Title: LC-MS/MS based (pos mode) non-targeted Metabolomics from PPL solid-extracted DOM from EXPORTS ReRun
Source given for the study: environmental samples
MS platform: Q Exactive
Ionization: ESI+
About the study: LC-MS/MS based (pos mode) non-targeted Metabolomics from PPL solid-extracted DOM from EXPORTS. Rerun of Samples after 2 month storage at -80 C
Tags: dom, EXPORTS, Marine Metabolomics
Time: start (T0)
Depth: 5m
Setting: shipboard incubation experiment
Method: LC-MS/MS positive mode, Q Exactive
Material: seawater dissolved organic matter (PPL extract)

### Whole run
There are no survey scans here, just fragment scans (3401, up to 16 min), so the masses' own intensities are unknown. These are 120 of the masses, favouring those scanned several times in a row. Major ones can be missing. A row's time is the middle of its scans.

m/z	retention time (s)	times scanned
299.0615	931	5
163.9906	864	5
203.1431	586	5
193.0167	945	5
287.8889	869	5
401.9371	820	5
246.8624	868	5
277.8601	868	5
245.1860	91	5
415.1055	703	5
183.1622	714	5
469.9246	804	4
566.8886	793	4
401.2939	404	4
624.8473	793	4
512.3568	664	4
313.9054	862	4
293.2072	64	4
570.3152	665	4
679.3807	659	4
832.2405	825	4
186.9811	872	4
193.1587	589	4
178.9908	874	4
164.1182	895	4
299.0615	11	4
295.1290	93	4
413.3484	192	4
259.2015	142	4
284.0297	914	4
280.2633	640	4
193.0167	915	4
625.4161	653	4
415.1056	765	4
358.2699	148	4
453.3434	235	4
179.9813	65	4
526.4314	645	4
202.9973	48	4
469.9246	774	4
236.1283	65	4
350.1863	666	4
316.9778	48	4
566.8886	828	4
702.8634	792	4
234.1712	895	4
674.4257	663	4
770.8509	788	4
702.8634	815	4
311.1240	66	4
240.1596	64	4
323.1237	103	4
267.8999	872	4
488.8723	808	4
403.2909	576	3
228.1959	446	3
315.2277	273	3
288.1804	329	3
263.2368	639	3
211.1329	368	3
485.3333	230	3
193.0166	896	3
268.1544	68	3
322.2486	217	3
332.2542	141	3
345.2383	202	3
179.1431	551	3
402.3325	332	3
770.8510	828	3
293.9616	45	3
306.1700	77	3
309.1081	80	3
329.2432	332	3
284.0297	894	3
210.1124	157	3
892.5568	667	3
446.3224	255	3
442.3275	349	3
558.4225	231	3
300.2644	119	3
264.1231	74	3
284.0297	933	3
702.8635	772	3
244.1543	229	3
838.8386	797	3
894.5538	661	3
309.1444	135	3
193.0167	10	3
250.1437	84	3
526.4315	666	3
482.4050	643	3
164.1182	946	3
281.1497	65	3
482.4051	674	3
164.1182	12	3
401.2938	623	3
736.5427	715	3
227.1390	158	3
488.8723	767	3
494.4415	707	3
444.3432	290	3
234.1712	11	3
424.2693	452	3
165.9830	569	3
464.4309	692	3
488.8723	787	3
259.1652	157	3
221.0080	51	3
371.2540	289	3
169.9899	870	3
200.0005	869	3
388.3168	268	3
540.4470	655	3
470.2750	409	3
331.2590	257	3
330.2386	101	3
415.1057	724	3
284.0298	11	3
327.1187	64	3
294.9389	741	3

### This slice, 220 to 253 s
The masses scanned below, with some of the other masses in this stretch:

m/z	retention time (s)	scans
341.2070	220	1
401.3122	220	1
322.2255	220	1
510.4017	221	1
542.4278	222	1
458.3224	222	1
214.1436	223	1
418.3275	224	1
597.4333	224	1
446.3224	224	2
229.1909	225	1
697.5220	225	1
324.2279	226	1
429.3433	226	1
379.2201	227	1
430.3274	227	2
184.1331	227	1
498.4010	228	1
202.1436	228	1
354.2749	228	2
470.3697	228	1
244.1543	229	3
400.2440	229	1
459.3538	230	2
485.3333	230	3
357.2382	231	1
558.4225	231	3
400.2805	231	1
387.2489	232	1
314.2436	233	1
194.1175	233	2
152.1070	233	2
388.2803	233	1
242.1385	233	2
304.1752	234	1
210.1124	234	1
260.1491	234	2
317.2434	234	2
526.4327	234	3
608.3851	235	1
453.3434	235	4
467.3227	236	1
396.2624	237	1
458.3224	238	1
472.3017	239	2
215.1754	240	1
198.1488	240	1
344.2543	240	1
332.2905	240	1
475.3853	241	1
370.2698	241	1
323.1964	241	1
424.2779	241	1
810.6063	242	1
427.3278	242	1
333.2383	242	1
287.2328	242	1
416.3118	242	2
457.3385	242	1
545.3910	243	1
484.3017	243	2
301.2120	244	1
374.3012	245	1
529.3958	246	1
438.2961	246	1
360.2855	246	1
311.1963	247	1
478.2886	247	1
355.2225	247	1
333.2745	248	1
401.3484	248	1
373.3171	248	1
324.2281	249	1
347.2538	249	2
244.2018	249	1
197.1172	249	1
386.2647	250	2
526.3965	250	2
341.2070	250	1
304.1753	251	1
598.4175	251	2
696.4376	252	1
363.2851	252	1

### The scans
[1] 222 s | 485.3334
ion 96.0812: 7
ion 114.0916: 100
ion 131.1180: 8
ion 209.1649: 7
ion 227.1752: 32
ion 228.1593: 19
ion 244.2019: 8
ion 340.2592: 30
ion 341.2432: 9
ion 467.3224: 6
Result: C24H45N4O6+; most likely C24H44N4O6 as [M+H]+. No structure assigned. (p = 0.92).
Peaks:
- 96.0812 C6H10N+
- 114.0916 C6H12NO+
- 131.1180 C6H15N2O+
- 209.1649 C12H21N2O+
- 227.1752 C12H23N2O2+
- 228.1593 C12H22NO3+
- 244.2019 C12H26N3O2+
- 340.2592 C18H34N3O3+

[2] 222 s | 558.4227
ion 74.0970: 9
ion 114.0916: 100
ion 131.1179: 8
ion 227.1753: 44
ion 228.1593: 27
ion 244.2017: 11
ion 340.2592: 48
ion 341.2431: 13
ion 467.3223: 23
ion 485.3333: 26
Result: Tentative composition C28H56N5O6+. (p = 0.55).
Chance of each structure for C28H52N4O6 [M+NH4]+:
- CC(C)(C)OC(=O)CCCCC(=O)NCCCCCC(=O)NCCCCCC(=O)NCCCCCC(N)=O (in silico) 13%
- something else 87%
Peaks:
- 74.0970 C4H12N+
- 114.0916 C6H12NO+
- 131.1179 C6H15N2O+
- 227.1753 C12H23N2O2+
- 228.1593 C12H22NO3+
- 244.2017 C12H26N3O2+
- 341.2431 C16H31N5O3+•
- 485.3333 C24H45N4O6+

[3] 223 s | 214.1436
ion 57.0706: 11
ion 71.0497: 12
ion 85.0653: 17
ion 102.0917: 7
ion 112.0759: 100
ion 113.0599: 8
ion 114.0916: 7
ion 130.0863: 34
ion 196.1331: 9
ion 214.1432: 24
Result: Ion formula C11H20NO3+; adduct and structure open. (p = 1.00).
Peaks:
- 57.0706 C4H9+
- 71.0497 C4H7O+
- 85.0653 C5H9O+
- 102.0917 C5H12NO+
- 112.0759 C6H10NO+
- 113.0599 C6H9O2+
- 114.0916 C6H12NO+
- 130.0863 C6H12NO2+
- 196.1331 C11H18NO2+
- 214.1432 precursor

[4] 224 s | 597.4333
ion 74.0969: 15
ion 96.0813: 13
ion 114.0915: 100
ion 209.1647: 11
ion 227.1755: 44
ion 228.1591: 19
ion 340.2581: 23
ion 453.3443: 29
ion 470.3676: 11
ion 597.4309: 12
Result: C30H57N6O6+; most likely C30H56N6O6 as [M+H]+. No structure assigned. (p = 0.89).
Chance of each structure for C30H56N6O6 [M+H]+:
- NC(=O)CCCCCNC(=O)CCCCCNC(=O)CCCCCNC(=O)CCCCCNC(=O)CCCCC(N)=O (in silico) 19%
- something else 81%
Peaks:
- 74.0969 C4H12N+
- 96.0813 C6H10N+
- 114.0915 C6H12NO+
- 209.1647 C12H21N2O+
- 227.1755 C12H23N2O2+
- 340.2581 C16H32N6O2+•
- 453.3443 C24H45N4O4+
- 597.4309 precursor

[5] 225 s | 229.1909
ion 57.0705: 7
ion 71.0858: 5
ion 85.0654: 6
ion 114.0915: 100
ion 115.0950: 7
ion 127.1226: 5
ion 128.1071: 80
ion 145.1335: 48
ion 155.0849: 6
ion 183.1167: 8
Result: C12H25N2O2+; most likely C12H24N2O2 as [M+H]+. No structure assigned. (p = 0.99).
Peaks:
- 57.0705 C4H9+
- 71.0858 C5H11+
- 85.0654 C5H9O+
- 114.0915 C6H12NO+
- 127.1226 C7H15N2+
- 128.1071 C7H14NO+
- 145.1335 C7H17N2O+

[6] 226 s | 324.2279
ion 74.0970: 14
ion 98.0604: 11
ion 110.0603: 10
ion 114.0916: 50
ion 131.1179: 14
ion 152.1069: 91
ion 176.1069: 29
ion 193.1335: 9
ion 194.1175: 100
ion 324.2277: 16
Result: Ion formula C17H30N3O3+; adduct and structure open. (p = 1.00).
Peaks:
- 74.0970 C4H12N+
- 98.0604 C5H8NO+
- 110.0603 C6H8NO+
- 114.0916 C6H12NO+
- 131.1179 C6H15N2O+
- 152.1069 C9H14NO+
- 176.1069 C11H14NO+
- 193.1335 C11H17N2O+
- 194.1175 C11H16NO2+
- 324.2277 precursor

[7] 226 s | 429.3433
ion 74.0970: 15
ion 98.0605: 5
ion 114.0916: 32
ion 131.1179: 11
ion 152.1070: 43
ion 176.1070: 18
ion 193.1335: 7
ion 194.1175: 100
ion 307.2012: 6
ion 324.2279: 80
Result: Low-mass fragments fit 152.1070 C9H14NO+, 131.1179 C6H15N2O+, 114.0916 C6H12NO+, 74.0970 C4H12N+. No confident formula. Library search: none.

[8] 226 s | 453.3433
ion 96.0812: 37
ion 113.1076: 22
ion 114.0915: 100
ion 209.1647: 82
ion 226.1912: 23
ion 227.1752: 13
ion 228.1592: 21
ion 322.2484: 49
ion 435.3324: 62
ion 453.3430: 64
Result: Ion formula C24H45N4O4+; adduct and structure open. (p = 0.99).
Peaks:
- 96.0812 C6H10N+
- 113.1076 C6H13N2+
- 114.0915 C6H12NO+
- 209.1647 C12H21N2O+
- 226.1912 C12H24N3O+
- 227.1752 C12H23N2O2+
- 228.1592 C12H22NO3+
- 453.3430 precursor

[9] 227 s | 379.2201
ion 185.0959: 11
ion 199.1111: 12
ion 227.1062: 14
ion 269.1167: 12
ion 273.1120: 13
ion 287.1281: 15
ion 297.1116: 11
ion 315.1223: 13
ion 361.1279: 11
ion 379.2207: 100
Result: C18H32N2NaO5+; most likely C18H32N2O5 as [M+Na]+. No structure assigned. (p = 0.91). Likely class: Fatty Acyls. This ion alone may not settle the call.
Peaks:
- 185.0959 C13H13O+
- 379.2207 precursor

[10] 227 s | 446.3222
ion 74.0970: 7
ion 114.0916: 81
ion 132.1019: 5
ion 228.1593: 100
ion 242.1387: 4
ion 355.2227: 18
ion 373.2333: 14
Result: C22H44N3O6+; most likely C22H40N2O6 as [M+NH4]+. No structure assigned. (p = 0.95). Likely class: Fatty Acyls.
Chance of each structure for C22H40N2O6 [M+NH4]+:
- CC(C)(C)OC(=O)CCCCC(=O)NCCCCCC(=O)NCCCCCC(=O)O (in silico) 14%
- something else 86%
Peaks:
- 74.0970 C4H12N+
- 114.0916 C6H12NO+
- 132.1019 C6H14NO2+
- 228.1593 C12H22NO3+
- 242.1387 C12H20NO4+
- 373.2333 C18H33N2O6+

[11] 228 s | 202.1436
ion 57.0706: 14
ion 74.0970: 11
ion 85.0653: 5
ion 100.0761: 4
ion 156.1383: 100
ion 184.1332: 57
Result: C10H20NO3+; most likely C10H19NO3 as [M+H]+. No structure assigned. (p = 0.92).
Peaks:
- 57.0706 C4H9+
- 74.0970 C4H12N+
- 85.0653 C5H9O+
- 100.0761 C5H10NO+
- 156.1383 C9H18NO+
- 184.1332 C10H18NO2+

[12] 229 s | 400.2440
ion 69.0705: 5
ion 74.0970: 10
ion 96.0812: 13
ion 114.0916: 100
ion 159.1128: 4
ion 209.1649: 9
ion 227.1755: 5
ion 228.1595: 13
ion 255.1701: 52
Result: Tentative composition C19H34N3O6+. This ion alone may not settle the call. (p = 0.90).
Peaks:
- 69.0705 C5H9+
- 74.0970 C4H12N+
- 96.0812 C6H10N+
- 114.0916 C6H12NO+
- 159.1128 C7H15N2O2+
- 209.1649 C12H21N2O+
- 227.1755 C12H23N2O2+
- 228.1595 C12H22NO3+
- 255.1701 C13H23N2O3+

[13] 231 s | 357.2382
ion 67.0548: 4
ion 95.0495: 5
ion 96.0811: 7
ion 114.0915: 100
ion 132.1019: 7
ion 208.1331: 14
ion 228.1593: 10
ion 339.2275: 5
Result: Elutes with scan 9, and the two masses fit one molecule, C18H32N2O5, as [M+Na]+ there and [M+H]+ here. So this ion is probably C18H33N2O5+.
Chance of each structure for C18H32N2O5 [M+H]+:
- CC(=O)CCCC(=O)NCCCCCC(=O)NCCCCCC(=O)O (in silico) 19%
- something else 81%
Peaks:
- 67.0548 C5H7+
- 95.0495 C6H7O+
- 96.0811 C6H10N+
- 114.0915 C6H12NO+
- 132.1019 C6H14NO2+
- 208.1331 C12H18NO2+
- 228.1593 C12H22NO3+

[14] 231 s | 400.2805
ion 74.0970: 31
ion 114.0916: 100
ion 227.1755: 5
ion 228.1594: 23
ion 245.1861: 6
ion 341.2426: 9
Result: [M+H]+ of C20H37N3O5; best candidate, uncertain: 6-[6-(6-acetamidohexanoylamino)hexanoylamino]hexanoic acid, CC(=O)NCCCCCC(=O)NCCCCCC(=O)NCCCCCC(=O)O. (p = 0.58). Likely class: Fatty Acyls.
Chance of each structure for C20H37N3O5 [M+H]+:
- 6-[6-(6-acetamidohexanoylamino)hexanoylamino]hexanoic acid, CC(=O)NCCCCCC(=O)NCCCCCC(=O)NCCCCCC(=O)O 58%
- something else 42%
Peaks:
- 74.0970 C4H12N+
- 114.0916 C6H12NO+
- 227.1755 C12H23N2O2+
- 228.1594 C12H22NO3+
- 245.1861 C12H25N2O3+

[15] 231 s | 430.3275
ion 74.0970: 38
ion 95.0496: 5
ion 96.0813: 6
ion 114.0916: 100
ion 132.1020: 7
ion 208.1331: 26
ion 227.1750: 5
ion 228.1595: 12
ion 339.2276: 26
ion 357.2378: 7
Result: Low-mass fragments fit 132.1020 C6H14NO2+, 114.0916 C6H12NO+, 96.0813 C6H10N+, 74.0970 C4H12N+. Ranked ion formulas (unconfirmed): C22H44N3O5+ 0.40. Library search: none.

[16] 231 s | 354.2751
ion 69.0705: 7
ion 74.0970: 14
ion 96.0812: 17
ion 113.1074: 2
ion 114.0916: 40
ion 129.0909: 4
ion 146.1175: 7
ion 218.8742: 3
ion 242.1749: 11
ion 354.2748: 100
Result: Tentative composition C19H36N3O3+. (p = 0.62).
Peaks:
- 69.0705 C5H9+
- 74.0970 C4H12N+
- 96.0812 C6H10N+
- 113.1074 C6H13N2+
- 114.0916 C6H12NO+
- 129.0909 C7H13O2+
- 146.1175 C7H16NO2+
- 242.1749 C13H24NO3+
- 354.2748 precursor

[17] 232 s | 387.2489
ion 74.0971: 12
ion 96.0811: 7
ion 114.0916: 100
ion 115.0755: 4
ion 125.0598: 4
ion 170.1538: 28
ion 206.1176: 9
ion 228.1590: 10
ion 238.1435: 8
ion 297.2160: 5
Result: C19H35N2O6+; most likely C19H34N2O6 as [M+H]+. No structure assigned. (p = 0.91).
Peaks:
- 74.0971 C4H12N+
- 96.0811 C6H10N+
- 114.0916 C6H12NO+
- 115.0755 C6H11O2+
- 125.0598 C7H9O2+
- 170.1538 C10H20NO+
- 206.1176 C12H16NO2+
- 228.1590 C12H22NO3+
- 238.1435 C13H20NO3+

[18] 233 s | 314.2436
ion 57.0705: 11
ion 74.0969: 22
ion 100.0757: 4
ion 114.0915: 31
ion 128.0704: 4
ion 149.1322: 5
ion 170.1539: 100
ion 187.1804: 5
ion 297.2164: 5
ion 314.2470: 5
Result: Ion formula C16H32N3O3+; adduct and structure open. (p = 0.93).
Peaks:
- 57.0705 C4H9+
- 74.0969 C4H12N+
- 100.0757 C5H10NO+
- 114.0915 C6H12NO+
- 128.0704 C6H10NO2+
- 149.1322 C11H17+
- 170.1539 C10H20NO+
- 187.1804 C10H23N2O+
- 314.2470 precursor

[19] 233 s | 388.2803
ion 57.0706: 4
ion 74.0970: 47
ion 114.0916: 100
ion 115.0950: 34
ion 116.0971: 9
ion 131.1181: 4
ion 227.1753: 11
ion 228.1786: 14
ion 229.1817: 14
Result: Tentative composition C19H38N3O5+. This ion alone may not settle the call. (p = 0.76).
Peaks:
- 57.0706 C4H9+
- 74.0970 C4H12N+
- 114.0916 C6H12NO+
- 131.1181 C6H15N2O+
- 227.1753 C12H23N2O2+

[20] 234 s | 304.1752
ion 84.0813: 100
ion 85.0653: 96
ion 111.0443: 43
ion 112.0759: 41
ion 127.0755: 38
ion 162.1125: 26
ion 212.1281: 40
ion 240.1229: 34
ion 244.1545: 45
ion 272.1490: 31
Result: C14H26NO6+; most likely C14H25NO6 as [M+H]+. No structure assigned. (p = 0.94).
Peaks:
- 84.0813 C5H10N+
- 85.0653 C5H9O+
- 111.0443 C6H7O2+
- 112.0759 C6H10NO+
- 127.0755 C7H11O2+
- 162.1125 C7H16NO3+
- 212.1281 C11H18NO3+
- 240.1229 C12H18NO4+
- 244.1545 C12H22NO4+
- 272.1490 C13H22NO5+

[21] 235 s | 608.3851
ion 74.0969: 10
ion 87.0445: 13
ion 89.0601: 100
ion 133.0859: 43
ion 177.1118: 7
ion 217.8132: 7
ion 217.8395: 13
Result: HO-PEG13-OH, OCCOCCOCCOCCOCCOCCOCCOCCOCCOCCOCCOCCOCCO; C26H54O14, [M+NH4]+. No standard was run. (p = 0.94).
Chance of each structure for C26H54O14 [M+NH4]+:
- HO-PEG13-OH, OCCOCCOCCOCCOCCOCCOCCOCCOCCOCCOCCOCCOCCO 94%
- something else 6%
Peaks:
- 87.0445 C4H7O2+
- 89.0601 C4H9O2+ from *CCOCCO
- 133.0859 C6H13O3+ from *CCOCCOCCO
- 177.1118 C8H17O4+ from *CCOCCOCCOCCO

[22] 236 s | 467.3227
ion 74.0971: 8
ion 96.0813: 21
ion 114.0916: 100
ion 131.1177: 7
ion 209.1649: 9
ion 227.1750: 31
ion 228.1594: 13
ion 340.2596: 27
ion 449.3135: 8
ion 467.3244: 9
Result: Ion formula C24H43N4O5+; adduct and structure open. (p = 0.96).
Peaks:
- 74.0971 C4H12N+
- 96.0813 C6H10N+
- 114.0916 C6H12NO+
- 131.1177 C6H15N2O+
- 209.1649 C12H21N2O+
- 228.1594 C12H22NO3+
- 340.2596 C18H34N3O3+
- 449.3135 C24H41N4O4+
- 467.3244 precursor

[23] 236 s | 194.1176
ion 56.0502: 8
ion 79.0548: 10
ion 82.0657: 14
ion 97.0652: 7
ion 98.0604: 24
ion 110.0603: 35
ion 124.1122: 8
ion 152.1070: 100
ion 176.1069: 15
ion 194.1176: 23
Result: Ion formula C11H16NO2+; adduct and structure open. (p = 1.00).
Peaks:
- 56.0502 C3H6N+
- 79.0548 C6H7+
- 82.0657 C5H8N+
- 97.0652 C6H9O+
- 98.0604 C5H8NO+
- 110.0603 C6H8NO+
- 124.1122 C8H14N+
- 152.1070 C9H14NO+
- 176.1069 C11H14NO+
- 194.1176 precursor

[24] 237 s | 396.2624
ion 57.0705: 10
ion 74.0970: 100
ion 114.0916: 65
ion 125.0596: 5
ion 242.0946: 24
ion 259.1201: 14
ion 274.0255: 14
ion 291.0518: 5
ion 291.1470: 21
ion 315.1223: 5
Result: Low-mass fragments fit 125.0596 C7H9O2+, 114.0916 C6H12NO+, 74.0970 C4H12N+, 57.0705 C4H9+. No confident formula. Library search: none.

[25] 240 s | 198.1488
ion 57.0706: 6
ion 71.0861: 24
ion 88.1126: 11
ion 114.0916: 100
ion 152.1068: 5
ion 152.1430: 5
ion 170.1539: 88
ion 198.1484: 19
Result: Ion formula C11H20NO2+; adduct and structure open. (p = 0.98).
Peaks:
- 57.0706 C4H9+
- 71.0861 C5H11+
- 88.1126 C5H14N+
- 114.0916 C6H12NO+
- 152.1068 C9H14NO+
- 152.1430 C10H18N+
- 170.1539 C10H20NO+
- 198.1484 precursor

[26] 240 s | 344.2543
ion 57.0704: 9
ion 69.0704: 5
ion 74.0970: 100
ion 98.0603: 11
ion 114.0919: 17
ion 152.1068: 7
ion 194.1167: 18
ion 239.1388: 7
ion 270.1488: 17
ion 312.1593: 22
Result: Low-mass fragments fit 114.0919 C6H12NO+, 98.0603 C5H8NO+, 74.0970 C4H12N+, 57.0704 C4H9+. Ranked ion formulas (unconfirmed): C17H34N3O4+ 0.16. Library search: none.

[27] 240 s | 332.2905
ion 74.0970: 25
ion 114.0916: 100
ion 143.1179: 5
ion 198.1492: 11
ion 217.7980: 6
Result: Low-mass fragments fit 143.1179 C7H15N2O+, 114.0916 C6H12NO+, 74.0970 C4H12N+. Ranked ion formulas (unconfirmed): C17H38N3O3+ 0.27. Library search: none.

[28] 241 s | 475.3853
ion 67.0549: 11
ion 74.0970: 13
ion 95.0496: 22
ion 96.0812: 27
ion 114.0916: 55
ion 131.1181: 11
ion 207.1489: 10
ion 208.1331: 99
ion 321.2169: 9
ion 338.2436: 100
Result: Low-mass fragments fit 131.1181 C6H15N2O+, 114.0916 C6H12NO+, 96.0812 C6H10N+, 95.0496 C6H7O+, 74.0970 C4H12N+, 67.0549 C5H7+. No confident formula. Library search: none.

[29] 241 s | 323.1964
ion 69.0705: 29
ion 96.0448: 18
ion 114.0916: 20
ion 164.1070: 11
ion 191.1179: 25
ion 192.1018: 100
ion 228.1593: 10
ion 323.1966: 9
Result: C17H27N2O4+; most likely C17H26N2O4 as [M+H]+. No structure assigned. (p = 0.88).
Peaks:
- 69.0705 C5H9+
- 96.0448 C5H6NO+
- 114.0916 C6H12NO+
- 164.1070 C10H14NO+
- 191.1179 C11H15N2O+
- 192.1018 C11H14NO2+
- 228.1593 C12H22NO3+
- 323.1966 precursor

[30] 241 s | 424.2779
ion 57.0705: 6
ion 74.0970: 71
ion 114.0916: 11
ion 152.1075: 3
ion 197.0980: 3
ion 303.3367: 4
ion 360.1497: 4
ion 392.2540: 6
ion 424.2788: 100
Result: Low-mass fragments fit 114.0916 C6H12NO+, 74.0970 C4H12N+, 57.0705 C4H9+. No confident formula. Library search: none.

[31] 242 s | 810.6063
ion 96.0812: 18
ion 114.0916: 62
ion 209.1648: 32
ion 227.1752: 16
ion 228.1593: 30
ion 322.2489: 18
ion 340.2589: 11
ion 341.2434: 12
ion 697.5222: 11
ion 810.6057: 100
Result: C42H80N7O8+; most likely C42H79N7O8 as [M+H]+. No structure assigned. (p = 0.76).
Chance of each structure for C42H79N7O8 [M+H]+:
- NCCCCCC(=O)NCCCCCC(=O)NCCCCCC(=O)NCCCCCC(=O)NCCCCCC(=O)NCCCCCC(=O)NCCCCCC(=O)O (in silico) 17%
- something else 83%
Peaks:
- 96.0812 C6H10N+
- 114.0916 C6H12NO+
- 209.1648 C12H21N2O+
- 227.1752 C12H23N2O2+
- 228.1593 C12H22NO3+
- 322.2489 C18H32N3O2+
- 340.2589 C16H32N6O2+•
- 697.5222 C36H69N6O7+
- 810.6057 precursor

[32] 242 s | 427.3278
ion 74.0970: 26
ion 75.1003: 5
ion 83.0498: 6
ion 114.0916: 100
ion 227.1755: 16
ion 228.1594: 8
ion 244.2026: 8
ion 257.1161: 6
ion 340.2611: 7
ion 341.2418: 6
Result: C22H43N4O4+; most likely C22H42N4O4 as [M+H]+. No structure assigned. (p = 0.78).
Chance of each structure for C22H42N4O4 [M+H]+:
- CCCC(=O)NCCCCCC(=O)NCCCCCC(=O)NCCCCCC(N)=O (in silico) 16%
- something else 84%
Peaks:
- 74.0970 C4H12N+
- 83.0498 C5H7O+
- 114.0916 C6H12NO+
- 227.1755 C12H23N2O2+
- 228.1594 C12H22NO3+
- 244.2026 C12H26N3O2+
- 340.2611 C18H34N3O3+

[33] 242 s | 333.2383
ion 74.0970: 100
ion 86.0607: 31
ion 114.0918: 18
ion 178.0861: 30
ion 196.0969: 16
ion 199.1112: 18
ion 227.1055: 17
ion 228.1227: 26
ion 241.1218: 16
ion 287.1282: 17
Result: Low-mass fragments fit 114.0918 C6H12NO+, 86.0607 C4H8NO+, 74.0970 C4H12N+. No confident formula. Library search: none.

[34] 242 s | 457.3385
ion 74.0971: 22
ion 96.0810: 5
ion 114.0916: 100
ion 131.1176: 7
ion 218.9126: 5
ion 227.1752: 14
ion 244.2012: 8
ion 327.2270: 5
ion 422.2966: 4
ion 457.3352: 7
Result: C23H45N4O5+; most likely C23H44N4O5 as [M+H]+. No structure assigned. (p = 0.72).
Peaks:
- 74.0971 C4H12N+
- 96.0810 C6H10N+
- 114.0916 C6H12NO+
- 131.1176 C6H15N2O+
- 227.1752 C12H23N2O2+
- 457.3352 precursor

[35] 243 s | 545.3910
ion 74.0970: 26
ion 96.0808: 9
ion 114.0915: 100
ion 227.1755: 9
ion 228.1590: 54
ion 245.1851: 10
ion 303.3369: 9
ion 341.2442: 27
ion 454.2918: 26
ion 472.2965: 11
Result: C27H53N4O7+; most likely C27H49N3O7 as [M+NH4]+. No structure assigned. (p = 0.76).
Peaks:
- 74.0970 C4H12N+
- 96.0808 C6H10N+
- 114.0915 C6H12NO+
- 227.1755 C12H23N2O2+
- 341.2442 C18H33N2O4+

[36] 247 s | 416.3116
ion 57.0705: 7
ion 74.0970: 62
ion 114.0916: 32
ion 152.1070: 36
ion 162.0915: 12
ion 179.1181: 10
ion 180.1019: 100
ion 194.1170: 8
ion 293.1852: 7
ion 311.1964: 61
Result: Low-mass fragments fit 152.1070 C9H14NO+, 114.0916 C6H12NO+, 74.0970 C4H12N+, 57.0705 C4H9+. Ranked ion formulas (unconfirmed): C21H42N3O5+ 0.50. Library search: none.

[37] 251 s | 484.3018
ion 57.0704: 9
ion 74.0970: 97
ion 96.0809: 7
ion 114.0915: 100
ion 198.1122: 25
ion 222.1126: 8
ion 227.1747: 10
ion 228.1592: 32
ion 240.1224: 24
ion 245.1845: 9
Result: Tentative composition C24H42N3O7+. (p = 0.70).
Peaks:
- 57.0704 C4H9+
- 74.0970 C4H12N+
- 96.0809 C6H10N+
- 114.0915 C6H12NO+
- 198.1122 C10H16NO3+
- 222.1126 C12H16NO3+
- 228.1592 C12H22NO3+

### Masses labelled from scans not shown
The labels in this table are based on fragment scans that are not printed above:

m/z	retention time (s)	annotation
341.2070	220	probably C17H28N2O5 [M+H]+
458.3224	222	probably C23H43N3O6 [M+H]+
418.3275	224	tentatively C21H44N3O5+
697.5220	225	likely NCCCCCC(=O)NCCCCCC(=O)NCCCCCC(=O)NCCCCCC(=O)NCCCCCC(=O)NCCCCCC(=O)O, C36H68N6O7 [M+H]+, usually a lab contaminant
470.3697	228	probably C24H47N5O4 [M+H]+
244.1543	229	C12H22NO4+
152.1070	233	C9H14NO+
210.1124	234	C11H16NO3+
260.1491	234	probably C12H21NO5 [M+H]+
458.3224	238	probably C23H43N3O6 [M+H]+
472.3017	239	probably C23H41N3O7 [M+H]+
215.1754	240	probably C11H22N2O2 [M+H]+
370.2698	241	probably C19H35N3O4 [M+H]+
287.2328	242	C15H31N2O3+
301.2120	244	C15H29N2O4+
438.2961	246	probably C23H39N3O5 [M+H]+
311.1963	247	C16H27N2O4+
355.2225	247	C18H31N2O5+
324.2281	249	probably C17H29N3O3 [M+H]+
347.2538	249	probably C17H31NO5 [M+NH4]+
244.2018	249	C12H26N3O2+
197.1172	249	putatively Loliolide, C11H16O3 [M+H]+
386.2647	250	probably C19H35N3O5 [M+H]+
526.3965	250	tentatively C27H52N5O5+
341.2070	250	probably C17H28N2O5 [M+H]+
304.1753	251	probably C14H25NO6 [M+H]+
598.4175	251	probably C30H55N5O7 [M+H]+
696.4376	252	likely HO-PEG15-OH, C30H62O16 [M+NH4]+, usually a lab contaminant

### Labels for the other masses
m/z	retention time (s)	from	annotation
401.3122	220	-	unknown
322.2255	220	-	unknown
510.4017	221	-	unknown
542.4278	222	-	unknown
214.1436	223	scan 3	C11H20NO3+
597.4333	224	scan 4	probably C30H56N6O6 [M+H]+
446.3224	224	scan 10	probably C22H40N2O6 [M+NH4]+
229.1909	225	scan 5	probably C12H24N2O2 [M+H]+
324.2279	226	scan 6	C17H30N3O3+
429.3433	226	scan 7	unknown
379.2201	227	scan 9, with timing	probably [M+Na]+ of the molecule that gives 357.2382 (C18H32N2O5)
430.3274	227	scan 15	unknown
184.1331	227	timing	probably [M+H-H2O]+ of the molecule that gives 202.1436 (C10H19NO3)
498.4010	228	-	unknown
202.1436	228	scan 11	probably C10H19NO3 [M+H]+
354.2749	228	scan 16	tentatively C19H36N3O3+
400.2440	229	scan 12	tentatively C19H34N3O6+
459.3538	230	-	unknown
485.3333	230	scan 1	probably C24H44N4O6 [M+H]+
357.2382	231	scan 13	probably C18H32N2O5 [M+H]+
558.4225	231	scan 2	tentatively C28H56N5O6+
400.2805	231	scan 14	tentatively 6-[6-(6-acetamidohexanoylamino)hexanoylamino]hexanoic acid, C20H37N3O5 [M+H]+, usually a lab contaminant
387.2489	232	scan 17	probably C19H34N2O6 [M+H]+
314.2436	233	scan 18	C16H32N3O3+
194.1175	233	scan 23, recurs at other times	C11H16NO2+ (perhaps background, or a peak's tail)
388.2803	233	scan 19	tentatively C19H38N3O5+
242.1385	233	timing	probably [M+H-H2O]+ of the molecule that gives 260.1491 (C12H21NO5)
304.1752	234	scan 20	probably C14H25NO6 [M+H]+
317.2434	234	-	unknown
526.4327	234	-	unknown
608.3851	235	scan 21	HO-PEG13-OH, C26H54O14 [M+NH4]+, usually a lab contaminant
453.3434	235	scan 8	C24H45N4O4+
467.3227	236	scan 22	C24H43N4O5+
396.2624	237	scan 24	unknown
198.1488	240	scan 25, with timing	probably [M+H-NH3]+ of the molecule that gives 215.1754 (C11H22N2O2)
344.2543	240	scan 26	unknown
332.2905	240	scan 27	unknown
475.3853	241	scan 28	unknown
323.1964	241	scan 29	probably C17H26N2O4 [M+H]+
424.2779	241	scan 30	unknown
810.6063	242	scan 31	probably C42H79N7O8 [M+H]+
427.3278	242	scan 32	probably C22H42N4O4 [M+H]+
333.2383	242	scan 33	unknown
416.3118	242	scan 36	unknown
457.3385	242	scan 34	probably C23H44N4O5 [M+H]+
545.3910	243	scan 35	probably C27H49N3O7 [M+NH4]+
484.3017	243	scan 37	tentatively C24H42N3O7+
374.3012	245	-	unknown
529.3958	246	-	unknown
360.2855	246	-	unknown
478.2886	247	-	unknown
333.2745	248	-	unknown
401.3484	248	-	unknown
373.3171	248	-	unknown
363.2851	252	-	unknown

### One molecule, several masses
- At 228 s, 2 masses probably come from one molecule, C10H19NO3: 202.1436 [M+H]+ and 184.1331 [M+H-H2O]+.
- At 231 s, 2 masses probably come from one molecule, C18H32N2O5: 357.2382 [M+H]+ and 379.2201 [M+Na]+.
- At 234 s, 2 masses probably come from one molecule, C12H21NO5: 260.1491 [M+H]+ and 242.1385 [M+H-H2O]+.
- At 240 s, 2 masses probably come from one molecule, C11H22N2O2: 215.1754 [M+H]+ and 198.1488 [M+H-NH3]+.